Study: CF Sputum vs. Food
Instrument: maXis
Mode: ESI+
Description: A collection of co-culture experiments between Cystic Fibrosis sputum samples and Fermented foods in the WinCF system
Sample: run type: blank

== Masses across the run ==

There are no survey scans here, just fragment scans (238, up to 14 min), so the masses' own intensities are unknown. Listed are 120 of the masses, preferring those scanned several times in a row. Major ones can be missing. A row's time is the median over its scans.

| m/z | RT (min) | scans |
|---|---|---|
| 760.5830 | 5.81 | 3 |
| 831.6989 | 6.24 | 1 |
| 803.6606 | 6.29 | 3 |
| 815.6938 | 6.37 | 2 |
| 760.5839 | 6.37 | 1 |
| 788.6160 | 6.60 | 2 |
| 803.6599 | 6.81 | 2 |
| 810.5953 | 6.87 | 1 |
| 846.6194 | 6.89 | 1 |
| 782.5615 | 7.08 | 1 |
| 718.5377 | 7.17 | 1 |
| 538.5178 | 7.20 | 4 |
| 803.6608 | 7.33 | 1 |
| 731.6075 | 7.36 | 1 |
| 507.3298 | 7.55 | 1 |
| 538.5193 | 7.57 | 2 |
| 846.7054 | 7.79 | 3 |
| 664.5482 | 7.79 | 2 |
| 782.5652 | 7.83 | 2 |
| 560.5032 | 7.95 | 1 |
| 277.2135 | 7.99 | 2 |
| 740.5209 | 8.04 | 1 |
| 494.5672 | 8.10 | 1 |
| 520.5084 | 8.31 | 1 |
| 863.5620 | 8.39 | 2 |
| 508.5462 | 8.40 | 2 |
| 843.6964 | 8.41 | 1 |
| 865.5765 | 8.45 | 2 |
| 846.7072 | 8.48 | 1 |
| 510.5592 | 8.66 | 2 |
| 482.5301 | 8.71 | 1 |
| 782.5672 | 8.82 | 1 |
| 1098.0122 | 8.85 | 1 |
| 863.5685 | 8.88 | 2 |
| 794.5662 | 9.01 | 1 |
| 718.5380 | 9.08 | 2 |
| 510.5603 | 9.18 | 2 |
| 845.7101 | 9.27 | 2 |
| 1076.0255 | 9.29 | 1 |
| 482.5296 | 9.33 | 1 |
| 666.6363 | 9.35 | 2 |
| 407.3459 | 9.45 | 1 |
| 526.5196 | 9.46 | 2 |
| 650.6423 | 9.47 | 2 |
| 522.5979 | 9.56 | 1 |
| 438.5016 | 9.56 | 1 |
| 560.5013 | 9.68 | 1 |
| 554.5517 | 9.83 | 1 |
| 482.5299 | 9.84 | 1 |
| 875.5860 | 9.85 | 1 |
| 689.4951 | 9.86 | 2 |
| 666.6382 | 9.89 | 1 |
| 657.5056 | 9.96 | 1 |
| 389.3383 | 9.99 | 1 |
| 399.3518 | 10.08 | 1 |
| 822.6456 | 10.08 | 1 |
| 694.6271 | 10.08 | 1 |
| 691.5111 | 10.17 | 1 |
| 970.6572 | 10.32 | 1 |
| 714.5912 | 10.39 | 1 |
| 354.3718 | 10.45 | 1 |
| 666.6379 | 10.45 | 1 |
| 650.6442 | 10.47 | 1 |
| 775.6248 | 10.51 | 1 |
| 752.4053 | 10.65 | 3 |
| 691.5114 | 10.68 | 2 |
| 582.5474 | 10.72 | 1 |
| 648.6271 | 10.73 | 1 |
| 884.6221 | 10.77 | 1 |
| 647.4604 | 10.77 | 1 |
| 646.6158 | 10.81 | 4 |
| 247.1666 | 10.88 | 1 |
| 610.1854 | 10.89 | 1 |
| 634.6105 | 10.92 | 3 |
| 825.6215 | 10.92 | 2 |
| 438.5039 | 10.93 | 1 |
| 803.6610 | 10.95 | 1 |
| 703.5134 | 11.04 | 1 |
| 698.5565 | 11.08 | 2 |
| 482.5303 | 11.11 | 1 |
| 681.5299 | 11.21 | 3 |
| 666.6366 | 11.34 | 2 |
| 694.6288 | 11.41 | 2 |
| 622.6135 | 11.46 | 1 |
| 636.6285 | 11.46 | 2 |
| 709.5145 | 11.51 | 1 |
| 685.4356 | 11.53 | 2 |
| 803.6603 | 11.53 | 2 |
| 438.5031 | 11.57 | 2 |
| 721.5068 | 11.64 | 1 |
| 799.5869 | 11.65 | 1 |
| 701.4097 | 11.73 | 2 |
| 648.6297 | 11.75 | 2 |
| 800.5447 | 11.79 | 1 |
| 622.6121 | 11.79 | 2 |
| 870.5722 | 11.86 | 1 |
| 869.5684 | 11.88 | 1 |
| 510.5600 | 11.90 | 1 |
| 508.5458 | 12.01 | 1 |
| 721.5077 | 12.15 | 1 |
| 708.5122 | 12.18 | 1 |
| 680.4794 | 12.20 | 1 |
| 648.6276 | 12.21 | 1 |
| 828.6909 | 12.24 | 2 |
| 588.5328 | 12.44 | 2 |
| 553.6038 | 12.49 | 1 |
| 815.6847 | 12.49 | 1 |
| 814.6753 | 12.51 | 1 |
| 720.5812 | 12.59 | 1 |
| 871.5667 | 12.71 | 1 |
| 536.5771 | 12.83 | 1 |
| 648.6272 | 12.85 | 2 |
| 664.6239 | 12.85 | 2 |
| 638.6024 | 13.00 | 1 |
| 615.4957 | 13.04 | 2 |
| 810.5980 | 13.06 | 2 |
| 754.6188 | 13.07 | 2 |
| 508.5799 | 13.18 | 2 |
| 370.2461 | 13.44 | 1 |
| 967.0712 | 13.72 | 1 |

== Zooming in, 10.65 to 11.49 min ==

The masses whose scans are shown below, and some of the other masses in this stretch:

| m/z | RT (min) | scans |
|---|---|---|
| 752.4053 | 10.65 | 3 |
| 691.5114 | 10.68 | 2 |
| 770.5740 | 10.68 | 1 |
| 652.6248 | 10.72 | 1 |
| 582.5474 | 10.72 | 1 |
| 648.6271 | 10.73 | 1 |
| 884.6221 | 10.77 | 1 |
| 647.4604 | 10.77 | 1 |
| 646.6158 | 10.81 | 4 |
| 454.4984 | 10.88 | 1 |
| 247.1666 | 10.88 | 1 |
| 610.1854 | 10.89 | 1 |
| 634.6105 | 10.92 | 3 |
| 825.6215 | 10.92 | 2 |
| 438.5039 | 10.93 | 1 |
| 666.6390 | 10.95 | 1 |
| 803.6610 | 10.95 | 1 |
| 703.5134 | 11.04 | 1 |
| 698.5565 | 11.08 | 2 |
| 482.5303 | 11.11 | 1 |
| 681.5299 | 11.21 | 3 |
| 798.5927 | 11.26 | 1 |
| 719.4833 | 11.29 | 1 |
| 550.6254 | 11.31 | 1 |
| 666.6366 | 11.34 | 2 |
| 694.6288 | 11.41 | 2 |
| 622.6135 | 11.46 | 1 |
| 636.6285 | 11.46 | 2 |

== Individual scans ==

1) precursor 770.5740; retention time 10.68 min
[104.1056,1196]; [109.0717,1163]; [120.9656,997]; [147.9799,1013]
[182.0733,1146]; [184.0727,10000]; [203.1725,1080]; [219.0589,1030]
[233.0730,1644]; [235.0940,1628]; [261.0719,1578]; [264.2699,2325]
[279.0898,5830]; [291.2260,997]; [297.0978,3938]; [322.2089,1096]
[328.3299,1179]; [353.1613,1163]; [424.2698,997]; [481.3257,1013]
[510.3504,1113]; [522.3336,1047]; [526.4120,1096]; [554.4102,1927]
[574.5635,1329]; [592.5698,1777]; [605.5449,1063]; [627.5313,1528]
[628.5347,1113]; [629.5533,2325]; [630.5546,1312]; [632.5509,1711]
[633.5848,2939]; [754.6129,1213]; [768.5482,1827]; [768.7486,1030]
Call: Best ion formula, uncertain: C43H81NO8P+. A better scan would help confirm this.
Peaks:
633.5848 C41H77O4+ loss of C2H4NO4P
629.5533 C41H73O4+ loss of C2H8NO4P
592.5698 C38H74NO3+ loss of C5H7O5P
554.4102 C32H59O5P+•
147.9799 C3H3NO4P+

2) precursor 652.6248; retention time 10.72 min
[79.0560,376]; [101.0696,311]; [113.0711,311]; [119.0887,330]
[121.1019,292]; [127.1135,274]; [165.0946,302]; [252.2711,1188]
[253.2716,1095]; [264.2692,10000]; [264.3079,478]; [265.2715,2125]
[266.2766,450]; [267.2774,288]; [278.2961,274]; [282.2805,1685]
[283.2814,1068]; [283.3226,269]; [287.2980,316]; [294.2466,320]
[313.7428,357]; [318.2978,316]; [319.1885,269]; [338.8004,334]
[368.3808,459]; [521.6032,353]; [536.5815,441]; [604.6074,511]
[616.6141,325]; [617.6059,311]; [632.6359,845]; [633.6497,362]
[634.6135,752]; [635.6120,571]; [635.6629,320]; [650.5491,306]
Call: Ion C41H82NO4+, likely [M+H]+ of C41H81NO4; structure open. Likely class: Sphingolipids.
Peaks:
634.6135 C41H80NO3+ loss of H2O
282.2805 C18H36NO+

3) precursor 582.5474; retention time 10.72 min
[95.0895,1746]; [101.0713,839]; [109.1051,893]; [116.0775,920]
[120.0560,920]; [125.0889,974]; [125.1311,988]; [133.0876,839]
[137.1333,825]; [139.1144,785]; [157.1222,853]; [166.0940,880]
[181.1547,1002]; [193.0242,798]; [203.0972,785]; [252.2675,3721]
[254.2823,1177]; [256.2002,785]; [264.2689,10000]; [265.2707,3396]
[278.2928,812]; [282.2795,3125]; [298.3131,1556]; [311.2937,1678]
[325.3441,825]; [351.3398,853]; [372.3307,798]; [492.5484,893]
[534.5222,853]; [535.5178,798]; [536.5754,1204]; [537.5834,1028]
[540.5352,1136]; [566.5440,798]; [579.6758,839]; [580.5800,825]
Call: Likely the lipid Cer 36:1;O3 (C36H71NO4, [M+H]+).
Peaks:
540.5352 C34H70NO3+ loss of C2H2O
311.2937 C20H39O2+
282.2795 C18H36NO+
157.1222 C9H17O2+
137.1333 C10H17+

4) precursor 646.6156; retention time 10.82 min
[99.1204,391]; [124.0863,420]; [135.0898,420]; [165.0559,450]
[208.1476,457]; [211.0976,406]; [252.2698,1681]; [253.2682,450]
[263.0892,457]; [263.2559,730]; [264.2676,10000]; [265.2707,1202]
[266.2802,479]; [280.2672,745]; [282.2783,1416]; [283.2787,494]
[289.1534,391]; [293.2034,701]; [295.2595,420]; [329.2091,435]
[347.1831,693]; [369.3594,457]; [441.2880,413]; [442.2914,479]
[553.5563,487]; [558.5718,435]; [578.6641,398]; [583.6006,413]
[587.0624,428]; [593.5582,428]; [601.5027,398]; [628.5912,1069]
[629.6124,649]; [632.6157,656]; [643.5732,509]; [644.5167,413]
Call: ceramide; Cer 18:1;O2/24:2; C42H79NO3; [M+H]+.
Peaks:
553.5563 C36H73O3+ loss of C6H7N
282.2783 C18H36NO+
252.2698 C17H34N+

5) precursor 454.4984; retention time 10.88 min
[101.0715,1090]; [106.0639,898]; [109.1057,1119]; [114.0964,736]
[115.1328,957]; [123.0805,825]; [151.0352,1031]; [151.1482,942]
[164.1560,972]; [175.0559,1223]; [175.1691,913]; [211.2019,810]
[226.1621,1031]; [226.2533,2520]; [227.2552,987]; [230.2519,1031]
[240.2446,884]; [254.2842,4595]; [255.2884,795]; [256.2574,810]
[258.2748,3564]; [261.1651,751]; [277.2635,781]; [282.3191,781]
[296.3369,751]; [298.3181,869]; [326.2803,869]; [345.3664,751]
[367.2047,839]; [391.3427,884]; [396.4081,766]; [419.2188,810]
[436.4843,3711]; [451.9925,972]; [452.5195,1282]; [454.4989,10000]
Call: Best ion formula, uncertain: C30H64NO+.

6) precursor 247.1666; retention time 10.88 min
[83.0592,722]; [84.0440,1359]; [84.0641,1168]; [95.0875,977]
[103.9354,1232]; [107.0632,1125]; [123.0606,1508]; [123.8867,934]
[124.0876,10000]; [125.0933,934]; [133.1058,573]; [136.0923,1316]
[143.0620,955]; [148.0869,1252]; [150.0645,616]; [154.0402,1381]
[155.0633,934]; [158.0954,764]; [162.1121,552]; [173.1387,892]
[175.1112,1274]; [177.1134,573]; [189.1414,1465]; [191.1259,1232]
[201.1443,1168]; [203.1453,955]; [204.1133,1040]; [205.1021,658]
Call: Best ion formula, uncertain: C12H19N6+.
Peaks:
175.1112 C10H13N3+•
148.0869 C8H10N3+ loss of C4H9N3
124.0876 C6H10N3+ loss of C6H9N3

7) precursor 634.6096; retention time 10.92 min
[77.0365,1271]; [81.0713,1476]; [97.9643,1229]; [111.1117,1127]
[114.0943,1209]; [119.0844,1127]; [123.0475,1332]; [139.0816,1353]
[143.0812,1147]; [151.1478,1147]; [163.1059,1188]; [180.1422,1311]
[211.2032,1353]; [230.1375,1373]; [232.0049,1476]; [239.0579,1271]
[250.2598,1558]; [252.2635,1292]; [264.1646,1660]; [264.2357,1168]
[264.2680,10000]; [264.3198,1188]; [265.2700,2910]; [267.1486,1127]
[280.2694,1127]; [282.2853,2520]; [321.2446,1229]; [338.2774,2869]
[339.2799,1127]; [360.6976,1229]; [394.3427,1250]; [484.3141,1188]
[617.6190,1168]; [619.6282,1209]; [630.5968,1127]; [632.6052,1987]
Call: Best ion formula, uncertain: C41H80NO3+. A better scan would help confirm this. Much of the strong signal is not assigned to this ion.

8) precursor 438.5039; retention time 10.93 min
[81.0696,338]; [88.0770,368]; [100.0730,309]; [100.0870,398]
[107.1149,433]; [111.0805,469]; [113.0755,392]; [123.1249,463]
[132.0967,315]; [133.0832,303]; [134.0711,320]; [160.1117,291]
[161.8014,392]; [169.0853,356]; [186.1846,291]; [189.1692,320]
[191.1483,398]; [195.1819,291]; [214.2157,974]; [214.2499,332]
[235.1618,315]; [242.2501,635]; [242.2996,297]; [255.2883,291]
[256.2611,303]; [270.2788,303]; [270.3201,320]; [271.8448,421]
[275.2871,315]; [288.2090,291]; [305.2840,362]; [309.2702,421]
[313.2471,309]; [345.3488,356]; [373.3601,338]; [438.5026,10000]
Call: Best ion formula, uncertain: C30H64N+. A better scan would help confirm this.

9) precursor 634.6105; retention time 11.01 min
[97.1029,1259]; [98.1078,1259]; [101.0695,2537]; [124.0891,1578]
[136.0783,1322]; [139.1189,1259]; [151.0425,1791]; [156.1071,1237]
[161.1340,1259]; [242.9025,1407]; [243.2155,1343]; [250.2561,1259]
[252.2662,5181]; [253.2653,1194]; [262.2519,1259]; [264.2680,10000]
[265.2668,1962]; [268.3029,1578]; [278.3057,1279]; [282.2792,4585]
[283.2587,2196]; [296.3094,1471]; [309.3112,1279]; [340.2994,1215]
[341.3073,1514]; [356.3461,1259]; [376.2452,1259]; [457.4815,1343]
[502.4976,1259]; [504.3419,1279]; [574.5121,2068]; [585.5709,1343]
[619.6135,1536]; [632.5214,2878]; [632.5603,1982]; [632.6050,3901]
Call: Cer 18:1;O2/23:1, C41H79NO3, [M+H]+; ceramide by its class-specific fragments. Double-bond positions are not determined.
Peaks:
502.4976 C34H64NO+ loss of C7H16O2
341.3073 C21H41O3+
340.2994 C24H38N+
282.2792 C18H36NO+

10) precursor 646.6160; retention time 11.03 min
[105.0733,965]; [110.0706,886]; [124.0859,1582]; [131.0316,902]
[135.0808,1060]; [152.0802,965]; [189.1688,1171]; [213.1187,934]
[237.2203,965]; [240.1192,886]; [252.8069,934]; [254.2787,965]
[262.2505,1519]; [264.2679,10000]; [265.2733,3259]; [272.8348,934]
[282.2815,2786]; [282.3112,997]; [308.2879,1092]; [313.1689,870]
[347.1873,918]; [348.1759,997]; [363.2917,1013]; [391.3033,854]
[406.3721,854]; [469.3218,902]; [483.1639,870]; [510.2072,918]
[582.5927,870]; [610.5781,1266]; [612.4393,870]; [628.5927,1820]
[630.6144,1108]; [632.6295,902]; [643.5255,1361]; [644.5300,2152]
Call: Lipid: Cer 18:1;O2/24:2 (C42H79NO3, [M+H]+).
Peaks:
363.2917 C23H39O3+
135.0808 C9H11O+

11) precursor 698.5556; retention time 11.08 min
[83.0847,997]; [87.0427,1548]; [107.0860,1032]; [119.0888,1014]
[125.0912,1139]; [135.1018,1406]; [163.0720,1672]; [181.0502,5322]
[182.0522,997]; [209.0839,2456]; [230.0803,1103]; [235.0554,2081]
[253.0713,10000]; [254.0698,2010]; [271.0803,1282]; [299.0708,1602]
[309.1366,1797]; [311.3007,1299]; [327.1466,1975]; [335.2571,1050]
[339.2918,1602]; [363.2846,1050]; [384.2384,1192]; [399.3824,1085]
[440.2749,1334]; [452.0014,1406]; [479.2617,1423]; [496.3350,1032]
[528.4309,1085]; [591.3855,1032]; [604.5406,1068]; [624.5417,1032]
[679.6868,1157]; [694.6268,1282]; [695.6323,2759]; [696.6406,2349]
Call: Best ion formula, uncertain: C40H76NO8+. A better scan would help confirm this.

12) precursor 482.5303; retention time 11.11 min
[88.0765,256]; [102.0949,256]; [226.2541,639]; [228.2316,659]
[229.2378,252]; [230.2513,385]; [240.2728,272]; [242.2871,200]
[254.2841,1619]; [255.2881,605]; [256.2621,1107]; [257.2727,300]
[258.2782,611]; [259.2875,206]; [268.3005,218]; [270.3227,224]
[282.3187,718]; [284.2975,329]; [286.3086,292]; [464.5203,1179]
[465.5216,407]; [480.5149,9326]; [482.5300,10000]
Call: Ion C32H68NO+, likely [M+H]+ of C32H67NO; structure open.

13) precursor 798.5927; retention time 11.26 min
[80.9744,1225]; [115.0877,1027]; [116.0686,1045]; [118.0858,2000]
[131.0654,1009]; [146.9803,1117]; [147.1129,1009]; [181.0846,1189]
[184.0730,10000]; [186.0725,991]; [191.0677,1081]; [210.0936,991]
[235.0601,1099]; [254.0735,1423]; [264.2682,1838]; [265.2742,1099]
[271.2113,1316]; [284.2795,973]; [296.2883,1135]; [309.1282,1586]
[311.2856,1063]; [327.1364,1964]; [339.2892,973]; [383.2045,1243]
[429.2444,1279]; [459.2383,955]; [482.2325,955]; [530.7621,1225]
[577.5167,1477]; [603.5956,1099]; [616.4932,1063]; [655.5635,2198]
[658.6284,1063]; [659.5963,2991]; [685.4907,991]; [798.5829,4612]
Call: Small ions: 147.1129 C6H15N2O2+, 118.0858 C5H12NO2+.

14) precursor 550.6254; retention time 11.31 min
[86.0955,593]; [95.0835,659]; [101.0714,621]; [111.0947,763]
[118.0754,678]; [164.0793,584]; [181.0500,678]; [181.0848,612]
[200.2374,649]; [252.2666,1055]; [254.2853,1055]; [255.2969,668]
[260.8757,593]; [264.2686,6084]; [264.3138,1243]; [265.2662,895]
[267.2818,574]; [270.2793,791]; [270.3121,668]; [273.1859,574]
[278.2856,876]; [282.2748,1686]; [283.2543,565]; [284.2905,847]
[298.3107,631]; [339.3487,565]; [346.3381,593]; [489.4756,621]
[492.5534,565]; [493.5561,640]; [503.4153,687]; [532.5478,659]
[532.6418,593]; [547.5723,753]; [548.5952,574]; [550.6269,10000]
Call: Best ion formula, uncertain: C38H80N+. A better scan would help confirm this.

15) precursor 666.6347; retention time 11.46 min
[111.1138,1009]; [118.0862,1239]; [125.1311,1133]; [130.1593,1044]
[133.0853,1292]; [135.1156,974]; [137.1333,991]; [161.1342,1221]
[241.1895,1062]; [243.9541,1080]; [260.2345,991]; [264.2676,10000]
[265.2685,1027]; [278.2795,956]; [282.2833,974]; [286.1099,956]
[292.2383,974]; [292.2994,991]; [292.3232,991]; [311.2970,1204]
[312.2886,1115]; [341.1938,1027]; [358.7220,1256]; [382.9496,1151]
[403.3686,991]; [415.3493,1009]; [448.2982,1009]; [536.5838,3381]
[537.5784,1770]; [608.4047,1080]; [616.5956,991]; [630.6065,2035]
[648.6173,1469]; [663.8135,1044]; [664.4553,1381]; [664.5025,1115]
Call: Small ions: 137.1333 C10H17+, 130.1593 C8H20N+, 118.0862 C5H12NO2+.

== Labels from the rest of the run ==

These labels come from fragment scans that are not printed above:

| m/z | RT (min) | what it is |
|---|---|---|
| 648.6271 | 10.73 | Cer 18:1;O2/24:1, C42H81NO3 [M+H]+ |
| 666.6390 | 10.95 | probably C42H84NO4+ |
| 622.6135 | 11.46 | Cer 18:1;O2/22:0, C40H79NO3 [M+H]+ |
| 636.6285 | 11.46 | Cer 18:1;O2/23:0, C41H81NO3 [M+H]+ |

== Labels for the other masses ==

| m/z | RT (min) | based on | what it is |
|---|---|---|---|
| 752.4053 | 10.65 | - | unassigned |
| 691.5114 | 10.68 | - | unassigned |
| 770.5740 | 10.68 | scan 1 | tentatively C43H81NO8P+ |
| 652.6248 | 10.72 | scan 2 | probably C41H81NO4 [M+H]+ |
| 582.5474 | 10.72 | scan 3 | likely Cer 36:1;O3, C36H71NO4 [M+H]+ |
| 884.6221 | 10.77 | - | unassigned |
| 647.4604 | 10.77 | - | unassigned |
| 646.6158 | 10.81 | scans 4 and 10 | Cer 18:1;O2/24:2, C42H79NO3 [M+H]+ |
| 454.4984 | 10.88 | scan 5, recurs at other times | tentatively C30H64NO+ (perhaps background, or a peak's tail) |
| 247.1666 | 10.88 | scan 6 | tentatively C12H19N6+ |
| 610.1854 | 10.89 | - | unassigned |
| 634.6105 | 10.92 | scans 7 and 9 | Cer 18:1;O2/23:1, C41H79NO3 [M+H]+ |
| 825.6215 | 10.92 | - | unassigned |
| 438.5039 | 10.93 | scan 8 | tentatively C30H64N+ |
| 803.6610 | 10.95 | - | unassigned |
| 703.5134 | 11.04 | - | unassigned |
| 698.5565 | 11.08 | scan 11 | tentatively C40H76NO8+ |
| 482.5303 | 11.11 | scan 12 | probably C32H67NO [M+H]+ |
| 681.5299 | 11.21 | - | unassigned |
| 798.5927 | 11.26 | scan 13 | unassigned |
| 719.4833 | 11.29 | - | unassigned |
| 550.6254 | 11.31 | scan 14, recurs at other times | tentatively C38H80N+ (perhaps background, or a peak's tail) |
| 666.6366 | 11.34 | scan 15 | unassigned |
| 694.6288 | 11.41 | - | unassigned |